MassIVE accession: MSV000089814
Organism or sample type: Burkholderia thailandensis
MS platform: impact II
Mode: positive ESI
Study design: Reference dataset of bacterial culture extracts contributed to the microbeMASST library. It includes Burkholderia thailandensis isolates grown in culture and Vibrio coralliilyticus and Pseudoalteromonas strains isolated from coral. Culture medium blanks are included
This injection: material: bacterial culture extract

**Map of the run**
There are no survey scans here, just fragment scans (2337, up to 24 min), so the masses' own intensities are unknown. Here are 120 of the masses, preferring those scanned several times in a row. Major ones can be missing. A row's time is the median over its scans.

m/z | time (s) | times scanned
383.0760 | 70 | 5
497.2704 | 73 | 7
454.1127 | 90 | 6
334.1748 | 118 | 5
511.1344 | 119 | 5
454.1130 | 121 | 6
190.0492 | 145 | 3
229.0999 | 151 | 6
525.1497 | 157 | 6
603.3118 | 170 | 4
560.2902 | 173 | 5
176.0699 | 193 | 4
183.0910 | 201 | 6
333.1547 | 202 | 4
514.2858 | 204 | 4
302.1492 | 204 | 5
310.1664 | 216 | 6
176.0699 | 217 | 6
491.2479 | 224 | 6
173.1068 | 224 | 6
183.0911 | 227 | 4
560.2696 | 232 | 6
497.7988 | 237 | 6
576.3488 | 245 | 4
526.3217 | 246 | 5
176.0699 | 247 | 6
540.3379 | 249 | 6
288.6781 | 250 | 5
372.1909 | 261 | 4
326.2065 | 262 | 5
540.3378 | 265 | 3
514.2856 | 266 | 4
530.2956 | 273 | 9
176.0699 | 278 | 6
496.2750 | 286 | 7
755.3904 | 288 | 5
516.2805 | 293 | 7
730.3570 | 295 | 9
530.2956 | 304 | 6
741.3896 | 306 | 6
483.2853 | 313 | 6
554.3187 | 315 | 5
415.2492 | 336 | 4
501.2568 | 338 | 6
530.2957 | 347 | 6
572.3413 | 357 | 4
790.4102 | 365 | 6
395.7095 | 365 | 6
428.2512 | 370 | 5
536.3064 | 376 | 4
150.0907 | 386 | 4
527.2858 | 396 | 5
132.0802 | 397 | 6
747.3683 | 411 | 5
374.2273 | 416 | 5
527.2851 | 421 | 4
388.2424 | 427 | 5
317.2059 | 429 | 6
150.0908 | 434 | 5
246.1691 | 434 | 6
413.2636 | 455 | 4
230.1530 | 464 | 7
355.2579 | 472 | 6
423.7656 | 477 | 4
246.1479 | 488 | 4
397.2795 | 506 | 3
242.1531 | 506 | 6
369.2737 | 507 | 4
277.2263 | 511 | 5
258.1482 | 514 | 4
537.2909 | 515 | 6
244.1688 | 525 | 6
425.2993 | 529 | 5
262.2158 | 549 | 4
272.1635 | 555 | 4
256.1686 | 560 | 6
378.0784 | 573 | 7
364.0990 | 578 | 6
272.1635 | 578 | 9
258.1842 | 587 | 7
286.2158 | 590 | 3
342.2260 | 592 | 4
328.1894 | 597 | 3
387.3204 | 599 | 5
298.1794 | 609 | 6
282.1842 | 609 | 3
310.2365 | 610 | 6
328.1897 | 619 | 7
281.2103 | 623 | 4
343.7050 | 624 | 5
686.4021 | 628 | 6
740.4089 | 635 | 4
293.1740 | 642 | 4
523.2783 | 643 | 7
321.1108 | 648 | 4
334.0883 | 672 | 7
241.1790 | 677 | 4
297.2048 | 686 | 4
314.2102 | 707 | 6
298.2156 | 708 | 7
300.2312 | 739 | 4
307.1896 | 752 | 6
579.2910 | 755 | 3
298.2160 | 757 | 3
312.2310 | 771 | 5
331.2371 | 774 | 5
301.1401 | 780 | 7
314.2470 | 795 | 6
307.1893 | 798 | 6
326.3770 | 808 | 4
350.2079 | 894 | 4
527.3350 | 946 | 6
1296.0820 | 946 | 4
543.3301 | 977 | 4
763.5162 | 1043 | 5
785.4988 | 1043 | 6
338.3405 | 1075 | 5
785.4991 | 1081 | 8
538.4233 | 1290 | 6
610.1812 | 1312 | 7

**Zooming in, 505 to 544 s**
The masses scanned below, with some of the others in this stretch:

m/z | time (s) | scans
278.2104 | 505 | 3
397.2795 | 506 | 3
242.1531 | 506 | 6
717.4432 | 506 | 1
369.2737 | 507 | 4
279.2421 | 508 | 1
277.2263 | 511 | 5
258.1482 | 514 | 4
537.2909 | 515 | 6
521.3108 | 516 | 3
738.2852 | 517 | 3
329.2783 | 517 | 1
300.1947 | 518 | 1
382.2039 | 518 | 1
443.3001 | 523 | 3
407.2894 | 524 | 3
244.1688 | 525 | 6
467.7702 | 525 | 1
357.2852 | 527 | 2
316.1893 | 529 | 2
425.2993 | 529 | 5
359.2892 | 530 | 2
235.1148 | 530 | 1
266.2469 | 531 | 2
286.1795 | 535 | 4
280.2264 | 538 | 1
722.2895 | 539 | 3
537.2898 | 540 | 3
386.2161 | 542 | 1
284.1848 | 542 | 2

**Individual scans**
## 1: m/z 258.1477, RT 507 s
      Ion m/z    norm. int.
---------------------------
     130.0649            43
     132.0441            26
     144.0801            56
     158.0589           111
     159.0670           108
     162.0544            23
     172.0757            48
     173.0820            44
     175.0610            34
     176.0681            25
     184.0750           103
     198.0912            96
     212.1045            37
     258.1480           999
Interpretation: Formula only (level 4): C16H19NO2, [M+H]+.
Peaks: m/z 258.1480 precursor | m/z 198.0912 C13H12NO+ (loss of C3H8O) | m/z 184.0750 C12H10NO+ (loss of C4H10O) | m/z 173.0820 C11H11NO+• | m/z 172.0757 C11H10NO+ (loss of C5H10O) | m/z 162.0544 C9H8NO2+ (loss of C7H12) | m/z 159.0670 C10H9NO+• | m/z 158.0589 C10H8NO+ | m/z 144.0801 C10H10N+ | m/z 132.0441 C8H6NO+ | m/z 130.0649 C9H8N+

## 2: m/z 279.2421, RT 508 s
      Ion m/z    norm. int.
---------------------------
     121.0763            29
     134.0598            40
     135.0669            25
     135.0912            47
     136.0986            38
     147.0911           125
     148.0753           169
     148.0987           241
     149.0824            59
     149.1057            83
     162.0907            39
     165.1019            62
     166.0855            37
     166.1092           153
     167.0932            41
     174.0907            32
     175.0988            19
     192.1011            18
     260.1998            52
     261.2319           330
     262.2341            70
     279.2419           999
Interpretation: C17H31N2O+; most likely C17H30N2O as [M+H]+. No structure assigned. (p = 0.73).
Peaks: m/z 279.2419 precursor | m/z 261.2319 C17H29N2+ (loss of H2O) | m/z 166.1092 C9H14N2O+• | m/z 165.1019 C9H13N2O+ | m/z 149.0824 C9H11NO+• | m/z 148.0987 C9H12N2+• | m/z 148.0753 C9H10NO+ | m/z 147.0911 C9H11N2+ | m/z 136.0986 C8H12N2+• | m/z 135.0912 C8H11N2+ | m/z 134.0598 C8H8NO+ | m/z 121.0763 C7H9N2+

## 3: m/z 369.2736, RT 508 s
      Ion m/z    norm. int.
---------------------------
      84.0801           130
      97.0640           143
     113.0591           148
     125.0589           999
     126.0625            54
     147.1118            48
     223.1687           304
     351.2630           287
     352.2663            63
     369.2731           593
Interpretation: C20H37N2O4+; most likely C20H36N2O4 as [M+H]+. No structure assigned. (p = 0.77).
Peaks: m/z 369.2731 precursor | m/z 351.2630 C20H35N2O3+ (loss of H2O) | m/z 223.1687 C14H23O2+ | m/z 147.1118 C6H15N2O2+ | m/z 125.0589 C7H9O2+ | m/z 113.0591 C6H9O2+ | m/z 97.0640 C6H9O+ | m/z 84.0801 C5H10N+

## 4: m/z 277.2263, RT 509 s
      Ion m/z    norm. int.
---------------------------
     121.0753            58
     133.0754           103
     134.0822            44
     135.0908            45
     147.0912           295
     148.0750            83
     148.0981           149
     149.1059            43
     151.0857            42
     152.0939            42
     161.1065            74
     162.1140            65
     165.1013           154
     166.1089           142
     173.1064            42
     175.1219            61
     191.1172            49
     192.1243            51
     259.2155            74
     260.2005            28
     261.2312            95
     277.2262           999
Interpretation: Composition C17H29N2O+; not identified further. (p = 0.92).
Peaks: m/z 277.2262 precursor | m/z 260.2005 C17H26NO+ (loss of NH3) | m/z 259.2155 C17H27N2+ (loss of H2O) | m/z 192.1243 C11H16N2O+• | m/z 191.1172 C11H15N2O+ (loss of C6H14) | m/z 175.1219 C11H15N2+ | m/z 166.1089 C9H14N2O+• | m/z 165.1013 C9H13N2O+ | m/z 162.1140 C10H14N2+• | m/z 161.1065 C10H13N2+ | m/z 152.0939 C8H12N2O+• | m/z 151.0857 C8H11N2O+ | m/z 149.1059 C9H13N2+ | m/z 148.0981 C9H12N2+• | m/z 148.0750 C9H10NO+ | m/z 147.0912 C9H11N2+ | m/z 135.0908 C8H11N2+ | m/z 133.0754 C8H9N2+ | m/z 121.0753 C7H9N2+

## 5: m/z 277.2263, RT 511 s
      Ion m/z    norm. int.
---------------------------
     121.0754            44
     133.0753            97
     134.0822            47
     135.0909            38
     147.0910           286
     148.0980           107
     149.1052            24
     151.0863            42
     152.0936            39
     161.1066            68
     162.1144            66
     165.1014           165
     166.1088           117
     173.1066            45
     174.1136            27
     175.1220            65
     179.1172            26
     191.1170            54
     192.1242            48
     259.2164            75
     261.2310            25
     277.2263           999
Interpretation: Composition C17H29N2O+; not identified further. (p = 0.92).
Peaks: m/z 277.2263 precursor | m/z 259.2164 C17H27N2+ (loss of H2O) | m/z 192.1242 C11H16N2O+• | m/z 191.1170 C11H15N2O+ (loss of C6H14) | m/z 179.1172 C10H15N2O+ (loss of C7H14) | m/z 175.1220 C11H15N2+ | m/z 166.1088 C9H14N2O+• | m/z 165.1014 C9H13N2O+ | m/z 162.1144 C10H14N2+• | m/z 161.1066 C10H13N2+ | m/z 152.0936 C8H12N2O+• | m/z 151.0863 C8H11N2O+ | m/z 148.0980 C9H12N2+• | m/z 147.0910 C9H11N2+ | m/z 135.0909 C8H11N2+ | m/z 133.0753 C8H9N2+ | m/z 121.0754 C7H9N2+

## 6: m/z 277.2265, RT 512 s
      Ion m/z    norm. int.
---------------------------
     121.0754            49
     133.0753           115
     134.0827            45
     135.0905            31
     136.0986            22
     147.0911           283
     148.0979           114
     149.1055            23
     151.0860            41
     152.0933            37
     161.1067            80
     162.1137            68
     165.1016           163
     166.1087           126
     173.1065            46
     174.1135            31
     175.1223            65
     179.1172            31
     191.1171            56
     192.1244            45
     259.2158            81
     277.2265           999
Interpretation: Composition C17H29N2O+; not identified further. (p = 0.92).
Peaks: m/z 277.2265 precursor | m/z 259.2158 C17H27N2+ (loss of H2O) | m/z 192.1244 C11H16N2O+• | m/z 191.1171 C11H15N2O+ (loss of C6H14) | m/z 179.1172 C10H15N2O+ (loss of C7H14) | m/z 175.1223 C11H15N2+ | m/z 174.1135 C11H14N2+• | m/z 166.1087 C9H14N2O+• | m/z 165.1016 C9H13N2O+ | m/z 162.1137 C10H14N2+• | m/z 161.1067 C10H13N2+ | m/z 152.0933 C8H12N2O+• | m/z 151.0860 C8H11N2O+ | m/z 148.0979 C9H12N2+• | m/z 147.0911 C9H11N2+ | m/z 135.0905 C8H11N2+ | m/z 134.0827 C8H10N2+• | m/z 133.0753 C8H9N2+ | m/z 121.0754 C7H9N2+

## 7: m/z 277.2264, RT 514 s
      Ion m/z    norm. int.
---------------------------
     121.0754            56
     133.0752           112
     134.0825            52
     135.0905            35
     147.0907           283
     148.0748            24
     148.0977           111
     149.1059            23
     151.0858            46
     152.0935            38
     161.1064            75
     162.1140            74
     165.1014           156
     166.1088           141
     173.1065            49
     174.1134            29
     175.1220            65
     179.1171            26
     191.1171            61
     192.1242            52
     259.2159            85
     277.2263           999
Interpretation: Composition C17H29N2O+; not identified further. (p = 0.92).
Peaks: m/z 277.2263 precursor | m/z 259.2159 C17H27N2+ (loss of H2O) | m/z 192.1242 C11H16N2O+• | m/z 191.1171 C11H15N2O+ (loss of C6H14) | m/z 179.1171 C10H15N2O+ (loss of C7H14) | m/z 175.1220 C11H15N2+ | m/z 166.1088 C9H14N2O+• | m/z 165.1014 C9H13N2O+ | m/z 162.1140 C10H14N2+• | m/z 161.1064 C10H13N2+ | m/z 152.0935 C8H12N2O+• | m/z 151.0858 C8H11N2O+ | m/z 149.1059 C9H13N2+ | m/z 148.0748 C9H10NO+ | m/z 147.0907 C9H11N2+ | m/z 135.0905 C8H11N2+ | m/z 134.0825 C8H10N2+• | m/z 133.0752 C8H9N2+ | m/z 121.0754 C7H9N2+

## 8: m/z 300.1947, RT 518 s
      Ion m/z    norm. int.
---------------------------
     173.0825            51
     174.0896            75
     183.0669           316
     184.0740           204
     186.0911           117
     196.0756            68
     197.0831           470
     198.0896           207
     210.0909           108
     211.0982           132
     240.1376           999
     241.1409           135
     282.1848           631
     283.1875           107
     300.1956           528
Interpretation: C19H26NO2+; most likely C19H25NO2 as [M+H]+. No structure assigned. (p = 0.94). Class: Quinolines and derivatives.
Peaks: m/z 300.1956 precursor | m/z 282.1848 C19H24NO+ (loss of H2O) | m/z 240.1376 C16H18NO+ (loss of C3H8O) | m/z 211.0982 C14H13NO+• | m/z 198.0896 C13H12NO+ | m/z 197.0831 C13H11NO+• | m/z 186.0911 C12H12NO+ | m/z 183.0669 C12H9NO+• | m/z 174.0896 C11H12NO+

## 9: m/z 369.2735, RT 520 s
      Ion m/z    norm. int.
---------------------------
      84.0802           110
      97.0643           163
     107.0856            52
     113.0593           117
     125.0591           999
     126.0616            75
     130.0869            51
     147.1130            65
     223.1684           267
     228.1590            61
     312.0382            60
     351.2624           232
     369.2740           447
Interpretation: C20H37N2O4+; most likely C20H36N2O4 as [M+H]+. No structure assigned. (p = 0.76).
Peaks: m/z 369.2740 precursor | m/z 351.2624 C20H35N2O3+ (loss of H2O) | m/z 228.1590 C12H22NO3+ | m/z 223.1684 C14H23O2+ | m/z 147.1130 C6H15N2O2+ | m/z 125.0591 C7H9O2+ | m/z 113.0593 C6H9O2+ | m/z 107.0856 C8H11+ | m/z 97.0643 C6H9O+ | m/z 84.0802 C5H10N+

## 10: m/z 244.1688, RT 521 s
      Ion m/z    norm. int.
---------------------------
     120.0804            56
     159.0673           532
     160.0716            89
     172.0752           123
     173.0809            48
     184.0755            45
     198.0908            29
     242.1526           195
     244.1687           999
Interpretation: [M+H]+ of C16H21NO: HHQ, CCCCCCCc1cc(=O)c2ccccc2[nH]1. (p = 0.96). Class: Quinolines and derivatives.
Ranked candidates for C16H21NO [M+H]+: HHQ, CCCCCCCc1cc(=O)c2ccccc2[nH]1: 0.96 | none of these: 0.04
Peaks: m/z 244.1687 precursor | m/z 172.0752 C11H10NO+ from *CCc1cc(=O)c2ccccc2[nH]1 | m/z 159.0673 C10H9NO+• | m/z 120.0804 C8H10N+

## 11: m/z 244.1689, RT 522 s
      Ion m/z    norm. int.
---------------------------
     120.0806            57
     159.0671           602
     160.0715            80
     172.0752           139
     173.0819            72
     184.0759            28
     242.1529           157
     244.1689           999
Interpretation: [M+H]+ of C16H21NO: HHQ, CCCCCCCc1cc(=O)c2ccccc2[nH]1. (p = 0.97). Class: Quinolines and derivatives.
Ranked candidates for C16H21NO [M+H]+: HHQ, CCCCCCCc1cc(=O)c2ccccc2[nH]1: 0.97 | none of these: 0.03
Peaks: m/z 244.1689 precursor | m/z 173.0819 C11H11NO+• | m/z 172.0752 C11H10NO+ from *CCc1cc(=O)c2ccccc2[nH]1 | m/z 159.0671 C10H9NO+• | m/z 120.0806 C8H10N+

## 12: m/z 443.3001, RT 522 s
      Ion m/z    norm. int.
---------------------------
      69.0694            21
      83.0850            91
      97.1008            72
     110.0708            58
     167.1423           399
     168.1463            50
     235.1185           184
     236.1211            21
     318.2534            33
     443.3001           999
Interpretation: Ion formula probably C25H39N4O3+. (p = 0.65).
Peaks: m/z 443.3001 precursor | m/z 318.2534 C19H32N3O+ | m/z 235.1185 C11H15N4O2+ | m/z 167.1423 C11H19O+ | m/z 110.0708 C5H8N3+ | m/z 97.1008 C7H13+ | m/z 83.0850 C6H11+ | m/z 69.0694 C5H9+

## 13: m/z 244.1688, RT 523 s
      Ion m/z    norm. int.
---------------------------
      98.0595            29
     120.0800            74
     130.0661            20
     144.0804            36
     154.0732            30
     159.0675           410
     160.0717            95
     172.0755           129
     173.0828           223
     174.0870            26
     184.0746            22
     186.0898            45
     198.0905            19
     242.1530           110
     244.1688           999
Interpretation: C16H22NO+; most likely C16H21NO as [M+H]+. No structure assigned. (p = 0.96). Class: Quinolines and derivatives.
Ranked candidates for C16H21NO [M+H]+: 2-hexyl-1-methylquinolin-4-one, CCCCCCc1cc(=O)c2ccccc2n1C: 0.17 | 3-hexyl-2-methyl-1H-quinolin-4-one, CCCCCCc1c(C)[nH]c2ccccc2c1=O: 0.06 | 2-hexyl-3-methyl-1H-quinolin-4-one, CCCCCCc1[nH]c2ccccc2c(=O)c1C (in silico): 0.06 | none of these: 0.71
Peaks: m/z 244.1688 precursor | m/z 186.0898 C12H12NO+ (loss of C4H10) | m/z 173.0828 C11H11NO+• | m/z 172.0755 C11H10NO+ (loss of C5H12) | m/z 159.0675 C10H9NO+• | m/z 144.0804 C10H10N+ | m/z 120.0800 C8H10N+ | m/z 98.0595 C5H8NO+

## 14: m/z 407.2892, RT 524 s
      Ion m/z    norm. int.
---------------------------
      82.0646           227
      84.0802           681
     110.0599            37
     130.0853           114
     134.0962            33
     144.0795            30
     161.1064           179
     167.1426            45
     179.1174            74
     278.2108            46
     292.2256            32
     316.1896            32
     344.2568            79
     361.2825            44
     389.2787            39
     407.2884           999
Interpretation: C23H39N2O4+; most likely C23H38N2O4 as [M+H]+. No structure assigned. (p = 0.72).
Peaks: m/z 407.2884 precursor | m/z 389.2787 C23H37N2O3+ (loss of H2O) | m/z 361.2825 C22H37N2O2+ (loss of CH2O2) | m/z 344.2568 C22H34NO2+ (loss of CH5NO2) | m/z 292.2256 C18H30NO2+ | m/z 278.2108 C17H28NO2+ | m/z 179.1174 C10H15N2O+ | m/z 167.1426 C11H19O+ | m/z 161.1064 C10H13N2+ | m/z 144.0795 C10H10N+ | m/z 134.0962 C9H12N+ | m/z 130.0853 C6H12NO2+ | m/z 110.0599 C6H8NO+ | m/z 84.0802 C5H10N+ | m/z 82.0646 C5H8N+

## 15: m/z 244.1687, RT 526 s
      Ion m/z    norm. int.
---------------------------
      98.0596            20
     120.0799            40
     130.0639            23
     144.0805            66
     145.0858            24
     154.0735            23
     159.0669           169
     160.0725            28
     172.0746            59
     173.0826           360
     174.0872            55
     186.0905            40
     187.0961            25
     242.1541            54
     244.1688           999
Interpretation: C16H22NO+; most likely C16H21NO as [M+H]+. No structure assigned. (p = 0.99). Class: Quinolines and derivatives.
Ranked candidates for C16H21NO [M+H]+: 2-hexyl-1-methylquinolin-4-one, CCCCCCc1cc(=O)c2ccccc2n1C: 0.17 | 3-hexyl-2-methyl-1H-quinolin-4-one, CCCCCCc1c(C)[nH]c2ccccc2c1=O: 0.06 | 2-hexyl-3-methyl-1H-quinolin-4-one, CCCCCCc1[nH]c2ccccc2c(=O)c1C (in silico): 0.06 | none of these: 0.71
Peaks: m/z 244.1688 precursor | m/z 186.0905 C12H12NO+ (loss of C4H10) | m/z 173.0826 C11H11NO+• | m/z 172.0746 C11H10NO+ (loss of C5H12) | m/z 159.0669 C10H9NO+• | m/z 144.0805 C10H10N+ | m/z 130.0639 C9H8N+ | m/z 120.0799 C8H10N+ | m/z 98.0596 C5H8NO+

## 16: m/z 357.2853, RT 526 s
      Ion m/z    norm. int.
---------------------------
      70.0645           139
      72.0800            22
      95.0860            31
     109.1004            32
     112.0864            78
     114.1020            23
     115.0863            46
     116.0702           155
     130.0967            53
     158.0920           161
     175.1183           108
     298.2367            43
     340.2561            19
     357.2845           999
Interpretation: Putatively Arg-C12:0 (C18H36N4O3, [M+H]+): CCCCCCCCCCCC(=O)NC(CCCN=C(N)N)C(=O)O Branching and double-bond position are not determined by this spectrum. Belongs to Organic acids and derivatives > Carboxylic acids and derivatives.
Peaks: m/z 357.2845 precursor | m/z 298.2367 C17H32NO3+ (loss of CH5N3) | m/z 175.1183 C6H15N4O2+ | m/z 158.0920 C6H12N3O2+ | m/z 130.0967 C5H12N3O+ | m/z 116.0702 C5H10NO2+ | m/z 115.0863 C5H11N2O+ | m/z 114.1020 C5H12N3+ | m/z 112.0864 C5H10N3+ | m/z 109.1004 C8H13+ | m/z 95.0860 C7H11+ | m/z 72.0800 C4H10N+ | m/z 70.0645 C4H8N+

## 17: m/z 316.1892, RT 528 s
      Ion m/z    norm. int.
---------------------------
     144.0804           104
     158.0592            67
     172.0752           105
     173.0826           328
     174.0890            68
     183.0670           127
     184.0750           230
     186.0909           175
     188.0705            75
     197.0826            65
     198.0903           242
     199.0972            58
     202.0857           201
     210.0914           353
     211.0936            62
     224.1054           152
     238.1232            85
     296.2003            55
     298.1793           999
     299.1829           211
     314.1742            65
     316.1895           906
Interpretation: C19H26NO3+; most likely C19H25NO3 as [M+H]+. No structure assigned. (p = 0.92).
Peaks: m/z 316.1895 precursor | m/z 298.1793 C19H24NO2+ (loss of H2O) | m/z 202.0857 C12H12NO2+ | m/z 198.0903 C13H12NO+ | m/z 188.0705 C11H10NO2+ | m/z 186.0909 C12H12NO+ | m/z 184.0750 C12H10NO+ | m/z 183.0670 C12H9NO+• | m/z 173.0826 C11H11NO+• | m/z 172.0752 C11H10NO+ | m/z 158.0592 C10H8NO+ | m/z 144.0804 C10H10N+

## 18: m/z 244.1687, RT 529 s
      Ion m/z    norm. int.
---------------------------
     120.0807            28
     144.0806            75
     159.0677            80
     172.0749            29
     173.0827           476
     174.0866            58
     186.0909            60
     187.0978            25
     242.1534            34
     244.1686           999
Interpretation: C16H22NO+; most likely C16H21NO as [M+H]+. No structure assigned. (p = 1.00). Class: Quinolines and derivatives.
Ranked candidates for C16H21NO [M+H]+: 2-hexyl-1-methylquinolin-4-one, CCCCCCc1cc(=O)c2ccccc2n1C: 0.17 | 3-hexyl-2-methyl-1H-quinolin-4-one, CCCCCCc1c(C)[nH]c2ccccc2c1=O: 0.06 | 2-hexyl-3-methyl-1H-quinolin-4-one, CCCCCCc1[nH]c2ccccc2c(=O)c1C (in silico): 0.06 | none of these: 0.71
Peaks: m/z 244.1686 precursor | m/z 186.0909 C12H12NO+ (loss of C4H10) | m/z 173.0827 C11H11NO+• | m/z 172.0749 C11H10NO+ (loss of C5H12) | m/z 159.0677 C10H9NO+• | m/z 144.0806 C10H10N+ | m/z 120.0807 C8H10N+

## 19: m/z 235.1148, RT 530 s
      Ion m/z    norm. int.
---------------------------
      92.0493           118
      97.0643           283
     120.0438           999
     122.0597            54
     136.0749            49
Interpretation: C13H16NO3+; most likely C13H15NO3 as [M+H]+. No structure assigned. (p = 0.90) Class: Benzene and substituted derivatives. What was isolated is the M+1 isotope of that ion.

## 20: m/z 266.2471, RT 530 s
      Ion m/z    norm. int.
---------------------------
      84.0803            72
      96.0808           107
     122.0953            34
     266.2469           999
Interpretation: Composition C17H32NO+; not identified further. (p = 0.99).
Peaks: m/z 266.2469 precursor | m/z 122.0953 C8H12N+ | m/z 96.0808 C6H10N+ | m/z 84.0803 C5H10N+

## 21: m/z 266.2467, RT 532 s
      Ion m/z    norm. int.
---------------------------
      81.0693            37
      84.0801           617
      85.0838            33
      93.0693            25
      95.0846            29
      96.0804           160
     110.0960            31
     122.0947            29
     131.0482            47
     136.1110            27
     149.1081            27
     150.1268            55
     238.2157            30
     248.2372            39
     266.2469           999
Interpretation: Composition C17H32NO+; not identified further. (p = 0.99).
Peaks: m/z 266.2469 precursor | m/z 248.2372 C17H30N+ (loss of H2O) | m/z 238.2157 C15H28NO+ (loss of C2H4) | m/z 150.1268 C10H16N+ | m/z 136.1110 C9H14N+ | m/z 110.0960 C7H12N+ | m/z 96.0804 C6H10N+ | m/z 95.0846 C7H11+ | m/z 93.0693 C7H9+ | m/z 84.0801 C5H10N+ | m/z 81.0693 C6H9+

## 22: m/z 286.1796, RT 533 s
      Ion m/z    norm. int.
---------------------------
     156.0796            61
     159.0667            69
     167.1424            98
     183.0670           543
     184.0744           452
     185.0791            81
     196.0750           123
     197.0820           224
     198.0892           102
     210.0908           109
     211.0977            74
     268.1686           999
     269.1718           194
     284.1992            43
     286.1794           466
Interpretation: Formula only (level 4): C18H23NO2, [M+H]+.
Peaks: m/z 286.1794 precursor | m/z 268.1686 C18H22NO+ (loss of H2O) | m/z 197.0820 C13H11NO+• | m/z 183.0670 C12H9NO+• | m/z 167.1424 C11H19O+ | m/z 156.0796 C11H10N+

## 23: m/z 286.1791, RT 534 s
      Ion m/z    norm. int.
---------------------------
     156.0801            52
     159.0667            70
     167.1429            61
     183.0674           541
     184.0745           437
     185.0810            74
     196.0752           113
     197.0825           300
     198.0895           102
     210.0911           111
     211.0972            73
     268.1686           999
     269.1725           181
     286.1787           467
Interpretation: Formula only (level 4): C18H23NO2, [M+H]+.
Peaks: m/z 286.1787 precursor | m/z 268.1686 C18H22NO+ (loss of H2O) | m/z 197.0825 C13H11NO+• | m/z 183.0674 C12H9NO+• | m/z 167.1429 C11H19O+ | m/z 156.0801 C11H10N+

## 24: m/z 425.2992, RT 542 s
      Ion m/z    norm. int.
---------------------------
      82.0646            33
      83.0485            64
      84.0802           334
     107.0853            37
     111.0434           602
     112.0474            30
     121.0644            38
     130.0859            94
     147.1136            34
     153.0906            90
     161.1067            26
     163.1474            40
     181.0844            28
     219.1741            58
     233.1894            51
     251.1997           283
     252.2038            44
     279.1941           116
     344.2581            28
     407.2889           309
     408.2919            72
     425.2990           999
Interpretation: Ion formula probably C23H41N2O5+. (p = 0.66).
Peaks: m/z 425.2990 precursor | m/z 407.2889 C23H39N2O4+ (loss of H2O) | m/z 344.2581 C22H34NO2+ | m/z 279.1941 C17H27O3+ | m/z 251.1997 C16H27O2+ | m/z 233.1894 C16H25O+ | m/z 219.1741 C15H23O+ | m/z 181.0844 C10H13O3+ | m/z 163.1474 C12H19+ | m/z 161.1067 C10H13N2+ | m/z 153.0906 C9H13O2+ | m/z 130.0859 C6H12NO2+ | m/z 121.0644 C8H9O+ | m/z 111.0434 C6H7O2+ | m/z 107.0853 C8H11+ | m/z 84.0802 C5H10N+ | m/z 83.0485 C5H7O+ | m/z 82.0646 C5H8N+

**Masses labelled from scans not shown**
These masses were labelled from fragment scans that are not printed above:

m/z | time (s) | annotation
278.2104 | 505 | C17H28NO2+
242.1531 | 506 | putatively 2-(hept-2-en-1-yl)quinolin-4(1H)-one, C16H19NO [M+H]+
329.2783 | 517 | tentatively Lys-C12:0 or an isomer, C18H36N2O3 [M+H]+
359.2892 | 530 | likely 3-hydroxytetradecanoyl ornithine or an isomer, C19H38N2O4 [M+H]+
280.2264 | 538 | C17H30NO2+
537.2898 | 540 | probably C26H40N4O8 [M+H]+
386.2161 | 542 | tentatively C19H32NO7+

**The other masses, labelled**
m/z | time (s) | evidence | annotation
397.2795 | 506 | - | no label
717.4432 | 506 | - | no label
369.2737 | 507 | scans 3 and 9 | probably C20H36N2O4 [M+H]+
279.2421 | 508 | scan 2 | probably C17H30N2O [M+H]+
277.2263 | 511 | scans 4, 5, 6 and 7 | C17H29N2O+
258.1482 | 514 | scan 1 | probably C16H19NO2 [M+H]+
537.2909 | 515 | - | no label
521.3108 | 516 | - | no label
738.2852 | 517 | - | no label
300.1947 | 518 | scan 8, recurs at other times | probably C19H25NO2 [M+H]+ (perhaps background, or a peak's tail)
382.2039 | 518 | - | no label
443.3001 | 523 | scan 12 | tentatively C25H39N4O3+
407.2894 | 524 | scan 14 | probably C23H38N2O4 [M+H]+
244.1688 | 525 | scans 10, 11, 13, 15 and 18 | HHQ, C16H21NO [M+H]+
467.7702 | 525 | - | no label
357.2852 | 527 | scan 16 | putatively Arg-C12:0 or an isomer, C18H36N4O3 [M+H]+
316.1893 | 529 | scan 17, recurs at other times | probably C19H25NO3 [M+H]+ (perhaps background, or a peak's tail)
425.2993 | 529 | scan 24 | tentatively C23H41N2O5+
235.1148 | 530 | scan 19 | perhaps an isotope peak of C13H16NO3+
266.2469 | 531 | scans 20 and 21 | C17H32NO+
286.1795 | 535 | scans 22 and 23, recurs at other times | probably C18H23NO2 [M+H]+ (perhaps background, or a peak's tail)
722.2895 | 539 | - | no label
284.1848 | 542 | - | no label